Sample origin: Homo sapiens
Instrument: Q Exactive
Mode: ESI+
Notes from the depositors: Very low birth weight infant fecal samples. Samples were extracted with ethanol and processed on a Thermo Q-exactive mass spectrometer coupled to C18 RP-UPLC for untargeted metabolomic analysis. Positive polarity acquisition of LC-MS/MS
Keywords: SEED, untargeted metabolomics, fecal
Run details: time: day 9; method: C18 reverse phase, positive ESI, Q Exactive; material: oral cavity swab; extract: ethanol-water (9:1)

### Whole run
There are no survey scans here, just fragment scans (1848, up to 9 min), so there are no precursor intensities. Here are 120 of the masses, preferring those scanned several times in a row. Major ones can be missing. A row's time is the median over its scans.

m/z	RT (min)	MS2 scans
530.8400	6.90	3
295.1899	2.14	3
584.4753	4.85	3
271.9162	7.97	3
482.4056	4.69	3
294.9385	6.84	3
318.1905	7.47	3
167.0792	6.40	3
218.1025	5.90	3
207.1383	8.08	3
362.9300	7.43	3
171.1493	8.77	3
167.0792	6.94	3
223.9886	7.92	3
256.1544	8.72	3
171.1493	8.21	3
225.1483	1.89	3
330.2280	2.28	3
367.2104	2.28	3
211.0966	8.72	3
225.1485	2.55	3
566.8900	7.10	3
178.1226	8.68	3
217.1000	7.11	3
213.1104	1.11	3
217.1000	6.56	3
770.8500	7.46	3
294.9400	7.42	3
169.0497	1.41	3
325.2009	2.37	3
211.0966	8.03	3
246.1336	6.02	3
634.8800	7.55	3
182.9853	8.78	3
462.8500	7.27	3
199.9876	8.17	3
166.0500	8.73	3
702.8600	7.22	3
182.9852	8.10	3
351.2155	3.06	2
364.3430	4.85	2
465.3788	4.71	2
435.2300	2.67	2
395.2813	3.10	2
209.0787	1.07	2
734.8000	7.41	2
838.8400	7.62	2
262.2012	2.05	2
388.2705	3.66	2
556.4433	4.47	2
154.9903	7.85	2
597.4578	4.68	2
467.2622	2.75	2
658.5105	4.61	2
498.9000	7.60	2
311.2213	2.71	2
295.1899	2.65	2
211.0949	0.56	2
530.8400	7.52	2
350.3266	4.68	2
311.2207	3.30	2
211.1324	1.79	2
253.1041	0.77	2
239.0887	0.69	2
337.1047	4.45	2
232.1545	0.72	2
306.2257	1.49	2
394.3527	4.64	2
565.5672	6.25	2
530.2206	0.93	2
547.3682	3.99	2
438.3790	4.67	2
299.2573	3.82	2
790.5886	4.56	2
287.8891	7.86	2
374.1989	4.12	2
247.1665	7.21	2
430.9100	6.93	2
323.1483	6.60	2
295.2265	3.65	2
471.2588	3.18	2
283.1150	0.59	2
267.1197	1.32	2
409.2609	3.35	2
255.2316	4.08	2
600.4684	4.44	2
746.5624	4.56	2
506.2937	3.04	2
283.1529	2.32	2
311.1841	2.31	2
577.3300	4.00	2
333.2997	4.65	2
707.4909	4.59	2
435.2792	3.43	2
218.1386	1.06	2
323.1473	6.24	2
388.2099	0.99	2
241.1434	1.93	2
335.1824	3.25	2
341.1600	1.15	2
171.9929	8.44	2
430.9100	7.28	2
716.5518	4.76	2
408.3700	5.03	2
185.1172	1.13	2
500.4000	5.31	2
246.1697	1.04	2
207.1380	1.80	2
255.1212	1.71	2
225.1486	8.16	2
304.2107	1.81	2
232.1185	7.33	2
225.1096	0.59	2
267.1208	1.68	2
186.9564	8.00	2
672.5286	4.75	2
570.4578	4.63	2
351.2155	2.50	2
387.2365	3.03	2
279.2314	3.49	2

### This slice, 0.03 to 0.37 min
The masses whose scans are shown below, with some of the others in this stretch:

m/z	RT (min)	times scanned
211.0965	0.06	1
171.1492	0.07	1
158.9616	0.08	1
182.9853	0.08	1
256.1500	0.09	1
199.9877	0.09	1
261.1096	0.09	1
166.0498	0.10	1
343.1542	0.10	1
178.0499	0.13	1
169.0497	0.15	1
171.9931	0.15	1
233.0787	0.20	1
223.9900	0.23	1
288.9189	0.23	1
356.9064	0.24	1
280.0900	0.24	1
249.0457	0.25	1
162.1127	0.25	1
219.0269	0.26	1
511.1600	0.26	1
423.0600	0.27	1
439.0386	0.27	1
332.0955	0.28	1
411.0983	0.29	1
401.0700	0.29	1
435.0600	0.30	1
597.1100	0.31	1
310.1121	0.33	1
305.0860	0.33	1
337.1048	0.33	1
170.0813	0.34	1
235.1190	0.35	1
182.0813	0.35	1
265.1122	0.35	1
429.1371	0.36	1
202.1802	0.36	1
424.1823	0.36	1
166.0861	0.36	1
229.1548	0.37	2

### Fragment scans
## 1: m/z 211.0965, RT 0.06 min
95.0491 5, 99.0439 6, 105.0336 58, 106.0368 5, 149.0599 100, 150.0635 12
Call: Tentatively 2-(2-Hydroxyethoxy)ethyl benzoate, O=C(OCCOCCO)c1ccccc1 or a related isomer (C11H14O4, [M+H]+).
Peak assignments:
  149.0599 C9H9O2+
  105.0336 C7H5O+
  99.0439 C5H7O2+
  95.0491 C6H7O+
Structure candidates for C11H14O4 [M+H]+, most likely first:
  0.44 2-(2-Hydroxyethoxy)ethyl benzoate, O=C(OCCOCCO)c1ccccc1
  0.56 something else

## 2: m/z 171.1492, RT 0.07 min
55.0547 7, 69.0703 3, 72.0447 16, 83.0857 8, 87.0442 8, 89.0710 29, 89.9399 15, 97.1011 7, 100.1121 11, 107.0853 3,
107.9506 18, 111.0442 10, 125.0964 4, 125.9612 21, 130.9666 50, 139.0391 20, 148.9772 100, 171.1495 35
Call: Ion formula probably C9H19N2O+. Much of the strong signal is not assigned to this ion.

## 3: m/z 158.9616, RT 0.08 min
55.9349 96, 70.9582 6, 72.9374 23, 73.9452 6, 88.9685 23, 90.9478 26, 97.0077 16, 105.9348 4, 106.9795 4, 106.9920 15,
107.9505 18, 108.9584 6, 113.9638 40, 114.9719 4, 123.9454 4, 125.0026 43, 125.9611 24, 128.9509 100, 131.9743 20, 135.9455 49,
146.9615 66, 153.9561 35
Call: Reads as salt cluster ion.

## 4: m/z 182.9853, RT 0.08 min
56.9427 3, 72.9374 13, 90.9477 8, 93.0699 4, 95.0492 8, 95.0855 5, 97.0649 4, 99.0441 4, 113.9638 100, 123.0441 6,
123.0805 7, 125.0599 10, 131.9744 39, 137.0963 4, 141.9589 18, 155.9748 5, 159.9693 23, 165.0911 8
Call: Reads as inorganic or metal-containing ion.

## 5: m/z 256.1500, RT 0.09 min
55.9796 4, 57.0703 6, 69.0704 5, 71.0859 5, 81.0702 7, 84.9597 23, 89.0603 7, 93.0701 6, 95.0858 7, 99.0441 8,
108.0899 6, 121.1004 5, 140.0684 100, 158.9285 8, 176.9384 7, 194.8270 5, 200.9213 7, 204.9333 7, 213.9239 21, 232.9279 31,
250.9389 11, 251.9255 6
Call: Low-mass fragments fit 95.0858 C7H11+, 93.0701 C7H9+, 89.0603 C4H9O2+, 81.0702 C6H9+, 57.0703 C4H9+.

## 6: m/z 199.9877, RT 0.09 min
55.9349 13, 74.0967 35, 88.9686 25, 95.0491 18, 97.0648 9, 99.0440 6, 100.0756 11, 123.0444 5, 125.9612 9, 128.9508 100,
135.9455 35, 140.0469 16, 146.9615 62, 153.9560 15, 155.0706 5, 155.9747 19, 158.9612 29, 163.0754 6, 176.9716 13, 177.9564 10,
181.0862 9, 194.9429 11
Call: Likely iron adduct ion: FeC5H8N2O3+.

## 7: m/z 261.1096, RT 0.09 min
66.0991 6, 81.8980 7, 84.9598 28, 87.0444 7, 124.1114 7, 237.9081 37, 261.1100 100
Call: The ion is C13H18NaO4+. Another ion of the same compound would help confirm this.

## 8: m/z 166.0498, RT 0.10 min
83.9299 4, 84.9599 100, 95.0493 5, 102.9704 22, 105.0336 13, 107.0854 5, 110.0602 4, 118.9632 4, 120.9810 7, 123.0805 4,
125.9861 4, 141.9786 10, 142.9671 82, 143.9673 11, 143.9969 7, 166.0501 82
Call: Ion formula probably C8H8NO3+. This scan alone may not settle the call. Much of the strong signal is not assigned to this ion.

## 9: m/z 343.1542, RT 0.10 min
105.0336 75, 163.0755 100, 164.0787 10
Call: [M+H]+ of C20H22O5; best candidate, uncertain: Di(propylene glycol) dibenzoate, CC(COCC(C)OC(=O)c1ccccc1)OC(=O)c1ccccc1.
Peak assignments:
  163.0755 C10H11O2+
  105.0336 C7H5O+
Structure candidates for C20H22O5 [M+H]+, most likely first:
  0.61 Di(propylene glycol) dibenzoate, CC(COCC(C)OC(=O)c1ccccc1)OC(=O)c1ccccc1
  0.11 2-(2-benzoyloxypropoxy)propyl benzoate, CC(COC(=O)c1ccccc1)OCC(C)OC(=O)c1ccccc1
  0.10 3-(3-benzoyloxypropoxy)propyl benzoate, O=C(OCCCOCCCOC(=O)c1ccccc1)c1ccccc1
  0.09 2-(1-benzoyloxypropan-2-yloxy)propyl benzoate, CC(COC(=O)c1ccccc1)OC(C)COC(=O)c1ccccc1
  0.09 something else

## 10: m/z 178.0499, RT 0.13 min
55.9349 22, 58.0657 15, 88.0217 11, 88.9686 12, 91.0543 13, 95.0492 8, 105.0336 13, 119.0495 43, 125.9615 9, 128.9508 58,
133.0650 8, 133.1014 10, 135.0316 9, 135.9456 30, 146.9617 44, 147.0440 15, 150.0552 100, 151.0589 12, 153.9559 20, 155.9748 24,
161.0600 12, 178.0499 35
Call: Ion formula probably C9H8NO3+.

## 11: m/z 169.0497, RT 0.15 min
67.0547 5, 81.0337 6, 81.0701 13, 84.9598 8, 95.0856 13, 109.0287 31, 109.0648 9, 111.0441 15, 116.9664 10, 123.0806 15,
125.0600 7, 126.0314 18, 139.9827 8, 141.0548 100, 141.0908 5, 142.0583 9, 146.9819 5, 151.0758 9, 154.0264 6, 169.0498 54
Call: Likely formula C8H8O4 ([M+H]+, ion C8H9O4+).
Peak assignments:
  169.0498 C8H9O4+ precursor
  141.0548 C7H9O3+
  126.0314 C6H6O3+•
  125.0600 C7H9O2+
  111.0441 C6H7O2+
  109.0287 C6H5O2+
  81.0701 C6H9+
  81.0337 C5H5O+
  67.0547 C5H7+

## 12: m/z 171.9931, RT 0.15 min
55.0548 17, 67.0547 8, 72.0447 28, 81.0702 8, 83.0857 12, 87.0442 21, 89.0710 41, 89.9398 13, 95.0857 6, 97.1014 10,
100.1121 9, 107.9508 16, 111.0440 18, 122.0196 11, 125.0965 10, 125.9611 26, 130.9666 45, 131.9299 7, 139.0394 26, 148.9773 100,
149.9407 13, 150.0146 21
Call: Likely iron adduct ion: FeC4H8N2O2+. This scan alone may not settle the call.

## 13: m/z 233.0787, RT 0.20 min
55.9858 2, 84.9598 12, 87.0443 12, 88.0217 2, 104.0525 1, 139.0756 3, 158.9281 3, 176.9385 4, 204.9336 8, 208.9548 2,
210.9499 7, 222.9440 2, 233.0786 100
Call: Reads as inorganic or metal-containing ion. This scan alone may not settle the call.

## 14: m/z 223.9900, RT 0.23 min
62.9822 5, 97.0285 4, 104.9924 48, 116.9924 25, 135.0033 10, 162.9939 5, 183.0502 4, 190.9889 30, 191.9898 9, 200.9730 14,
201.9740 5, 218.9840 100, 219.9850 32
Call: Reads as metal adduct ion.

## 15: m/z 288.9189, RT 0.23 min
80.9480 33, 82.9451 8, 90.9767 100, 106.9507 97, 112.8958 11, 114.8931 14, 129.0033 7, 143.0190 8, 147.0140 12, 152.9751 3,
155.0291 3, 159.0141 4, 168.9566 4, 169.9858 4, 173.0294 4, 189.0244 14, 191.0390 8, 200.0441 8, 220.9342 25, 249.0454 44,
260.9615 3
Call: Reads as inorganic or metal-containing ion. This scan alone may not settle the call.

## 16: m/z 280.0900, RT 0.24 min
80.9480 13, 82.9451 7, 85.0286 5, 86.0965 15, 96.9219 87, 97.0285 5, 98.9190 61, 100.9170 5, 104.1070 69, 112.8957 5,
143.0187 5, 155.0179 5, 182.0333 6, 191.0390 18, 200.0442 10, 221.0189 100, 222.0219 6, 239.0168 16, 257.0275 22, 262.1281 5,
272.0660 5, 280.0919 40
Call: The ion is C8H20NNaO6P+. This scan alone may not settle the call.

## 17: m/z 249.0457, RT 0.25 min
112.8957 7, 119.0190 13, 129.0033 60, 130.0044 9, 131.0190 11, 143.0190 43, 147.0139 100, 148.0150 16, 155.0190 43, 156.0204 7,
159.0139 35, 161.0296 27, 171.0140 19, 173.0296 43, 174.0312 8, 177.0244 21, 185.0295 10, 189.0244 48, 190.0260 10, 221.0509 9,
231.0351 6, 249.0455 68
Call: Precursor loses C2H4O2 to 189.0244. Tentative formulas, best first: C6H9N4O7+ 0.16.

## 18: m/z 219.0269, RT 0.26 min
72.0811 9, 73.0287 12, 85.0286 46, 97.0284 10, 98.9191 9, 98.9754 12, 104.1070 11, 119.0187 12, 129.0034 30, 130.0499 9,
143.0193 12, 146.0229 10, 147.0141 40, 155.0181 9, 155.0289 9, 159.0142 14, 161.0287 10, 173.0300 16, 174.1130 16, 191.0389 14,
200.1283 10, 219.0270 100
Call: Low-mass fragments fit 130.0499 C5H8NO3+, 85.0286 C4H5O2+, 73.0287 C3H5O2+.

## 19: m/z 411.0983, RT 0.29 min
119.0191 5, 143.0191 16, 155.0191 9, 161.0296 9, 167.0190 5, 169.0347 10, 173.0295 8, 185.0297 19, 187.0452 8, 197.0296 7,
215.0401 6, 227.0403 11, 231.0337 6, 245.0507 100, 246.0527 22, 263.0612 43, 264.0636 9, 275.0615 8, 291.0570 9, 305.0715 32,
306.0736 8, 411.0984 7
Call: Tentative formulas, best first: C19H20N2NaO5S+ 0.11.

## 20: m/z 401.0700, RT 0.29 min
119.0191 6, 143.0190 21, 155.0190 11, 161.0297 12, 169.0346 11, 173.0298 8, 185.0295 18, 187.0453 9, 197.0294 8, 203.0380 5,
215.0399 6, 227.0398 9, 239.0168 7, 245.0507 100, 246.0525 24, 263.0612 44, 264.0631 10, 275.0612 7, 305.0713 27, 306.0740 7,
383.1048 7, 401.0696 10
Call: Tentative formulas, best first: C10H18N4O11P+ 0.13.

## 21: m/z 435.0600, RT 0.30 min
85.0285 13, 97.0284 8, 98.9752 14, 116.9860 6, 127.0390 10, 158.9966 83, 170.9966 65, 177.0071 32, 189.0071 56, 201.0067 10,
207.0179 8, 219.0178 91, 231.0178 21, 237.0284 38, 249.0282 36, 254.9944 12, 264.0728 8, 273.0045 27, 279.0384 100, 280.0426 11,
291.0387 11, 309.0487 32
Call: Reads as metal adduct ion.

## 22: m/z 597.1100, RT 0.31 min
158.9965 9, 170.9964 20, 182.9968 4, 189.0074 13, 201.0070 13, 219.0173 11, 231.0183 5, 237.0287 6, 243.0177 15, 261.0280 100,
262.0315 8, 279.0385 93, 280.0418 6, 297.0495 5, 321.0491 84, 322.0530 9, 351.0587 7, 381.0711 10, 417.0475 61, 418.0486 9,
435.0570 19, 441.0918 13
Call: Precursor loses C6H10O5 to 435.0570, C6H12O6 to 417.0475.

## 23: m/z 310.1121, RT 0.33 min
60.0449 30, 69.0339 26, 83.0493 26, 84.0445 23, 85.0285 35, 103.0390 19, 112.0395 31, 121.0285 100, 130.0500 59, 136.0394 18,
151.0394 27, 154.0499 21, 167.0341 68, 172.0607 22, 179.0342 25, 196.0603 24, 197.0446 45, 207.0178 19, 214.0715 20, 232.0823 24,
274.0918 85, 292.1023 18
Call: [M+H]+ of C11H19NO9; best candidate, uncertain: N-acetylneuraminate, CC(=O)NC1C(O)CC(O)(C(=O)O)OC1C(O)C(O)CO. Class: Organooxygen compounds.
Peak assignments:
  292.1023 C11H18NO8+
  274.0918 C11H16NO7+
  232.0823 C9H14NO6+
  214.0715 C9H12NO5+
  197.0446 C9H9O5+
  196.0603 C9H10NO4+
  179.0342 C9H7O4+
  172.0607 C7H10NO4+
  167.0341 C8H7O4+
  154.0499 C7H8NO3+
  151.0394 C8H7O3+
  136.0394 C7H6NO2+
  130.0500 C5H8NO3+
  121.0285 C7H5O2+
  112.0395 C5H6NO2+
  103.0390 C4H7O3+
  85.0285 C4H5O2+
  84.0445 C4H6NO+
  83.0493 C5H7O+
  69.0339 C4H5O+
  60.0449 C2H6NO+
Structure candidates for C11H19NO9 [M+H]+, most likely first:
  0.60 N-acetylneuraminate, CC(=O)NC1C(O)CC(O)(C(=O)O)OC1C(O)C(O)CO
  0.08 Aceneuramic acid, CC(=O)NC(C(O)CC(=O)C(=O)O)C(O)C(O)C(O)CO
  0.04 CC(=O)NC(C(O)C(O)CO)C1OC(O)(C(=O)O)CC1O
  0.03 CC(=O)NC1C(O)CC2(OC1C(O)C(O)CO)OC2(O)O
  0.25 something else

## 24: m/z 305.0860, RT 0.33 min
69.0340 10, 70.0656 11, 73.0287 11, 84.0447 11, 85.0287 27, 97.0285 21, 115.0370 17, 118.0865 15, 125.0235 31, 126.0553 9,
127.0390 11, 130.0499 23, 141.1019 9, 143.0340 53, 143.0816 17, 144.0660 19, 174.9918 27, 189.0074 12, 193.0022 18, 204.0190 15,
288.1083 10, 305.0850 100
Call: Precursor loses C6H10O5 to 143.0340, C6H12O6 to 125.0235. Low-mass fragments fit 144.0660 C6H10NO3+, 143.0816 C6H11N2O2+, 130.0499 C5H8NO3+, 118.0865 C5H12NO2+, 85.0287 C4H5O2+, 84.0447 C4H6NO+, 73.0287 C3H5O2+, 70.0656 C4H8N+, 69.0340 C4H5O+.

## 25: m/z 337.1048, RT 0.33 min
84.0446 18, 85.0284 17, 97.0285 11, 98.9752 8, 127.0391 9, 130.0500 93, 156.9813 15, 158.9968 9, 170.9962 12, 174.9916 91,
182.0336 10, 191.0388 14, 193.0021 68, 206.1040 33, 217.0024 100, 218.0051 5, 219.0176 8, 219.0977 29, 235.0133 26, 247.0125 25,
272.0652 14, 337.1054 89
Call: Ion formula probably C18H18NaO5+. This scan alone may not settle the call. Much of the strong signal is not assigned to this ion.

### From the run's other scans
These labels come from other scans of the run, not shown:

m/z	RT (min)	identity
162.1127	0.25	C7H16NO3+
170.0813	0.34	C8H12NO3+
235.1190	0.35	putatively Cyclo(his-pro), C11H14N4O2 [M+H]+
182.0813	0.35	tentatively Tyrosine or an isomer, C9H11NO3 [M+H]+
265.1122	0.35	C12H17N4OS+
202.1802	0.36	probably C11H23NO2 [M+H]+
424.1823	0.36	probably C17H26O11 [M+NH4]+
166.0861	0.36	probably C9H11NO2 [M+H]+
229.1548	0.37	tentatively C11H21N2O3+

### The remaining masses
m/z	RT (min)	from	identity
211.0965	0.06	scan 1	tentatively 2-(2-Hydroxyethoxy)ethyl benzoate or an isomer, C11H14O4 [M+H]+, usually a lab contaminant
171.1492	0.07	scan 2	tentatively C9H19N2O+ (the spectrum may be mixed)
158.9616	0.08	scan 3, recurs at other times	probably a salt cluster ion (perhaps background, or a peak's tail)
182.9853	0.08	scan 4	probably an inorganic or metal-containing ion
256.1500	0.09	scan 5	unlabelled
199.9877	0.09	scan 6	probably an iron adduct ion
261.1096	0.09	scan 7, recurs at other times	probably C13H18NaO4+ (perhaps background, or a peak's tail)
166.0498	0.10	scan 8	tentatively C8H8NO3+ (the spectrum may be mixed)
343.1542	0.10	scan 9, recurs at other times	tentatively Di(propylene glycol) dibenzoate, C20H22O5 [M+H]+, usually a lab contaminant (perhaps background, or a peak's tail)
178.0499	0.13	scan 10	tentatively C9H8NO3+
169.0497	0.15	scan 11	probably C8H8O4 [M+H]+
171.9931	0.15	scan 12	probably an iron adduct ion
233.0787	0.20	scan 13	probably an inorganic or metal-containing ion
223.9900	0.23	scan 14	probably a metal adduct ion
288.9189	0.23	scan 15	probably an inorganic or metal-containing ion
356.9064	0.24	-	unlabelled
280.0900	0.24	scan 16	probably C8H20NNaO6P+
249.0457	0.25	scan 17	unlabelled
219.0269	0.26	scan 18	unlabelled
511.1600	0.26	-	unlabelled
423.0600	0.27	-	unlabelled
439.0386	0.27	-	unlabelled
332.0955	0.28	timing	probably [M+Na]+ of the molecule that gives 310.1121 (tentatively N-acetylneuraminate)
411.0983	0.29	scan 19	unlabelled
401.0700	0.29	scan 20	unlabelled
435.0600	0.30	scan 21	probably a metal adduct ion
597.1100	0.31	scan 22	unlabelled
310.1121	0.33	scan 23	tentatively N-acetylneuraminate, C11H19NO9 [M+H]+
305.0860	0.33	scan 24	unlabelled
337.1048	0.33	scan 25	tentatively C18H18NaO5+ (the spectrum may be mixed)
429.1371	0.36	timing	probably [M+Na]+ of the molecule that gives 424.1823 (C17H26O11)

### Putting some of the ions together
- At 0.33 min, 2 masses probably come from one molecule, tentatively N-acetylneuraminate (C11H19NO9): 310.1121 [M+H]+ and 332.0955 [M+Na]+.
- At 0.36 min, 2 masses probably come from one molecule, C17H26O11: 424.1823 [M+NH4]+ and 429.1371 [M+Na]+.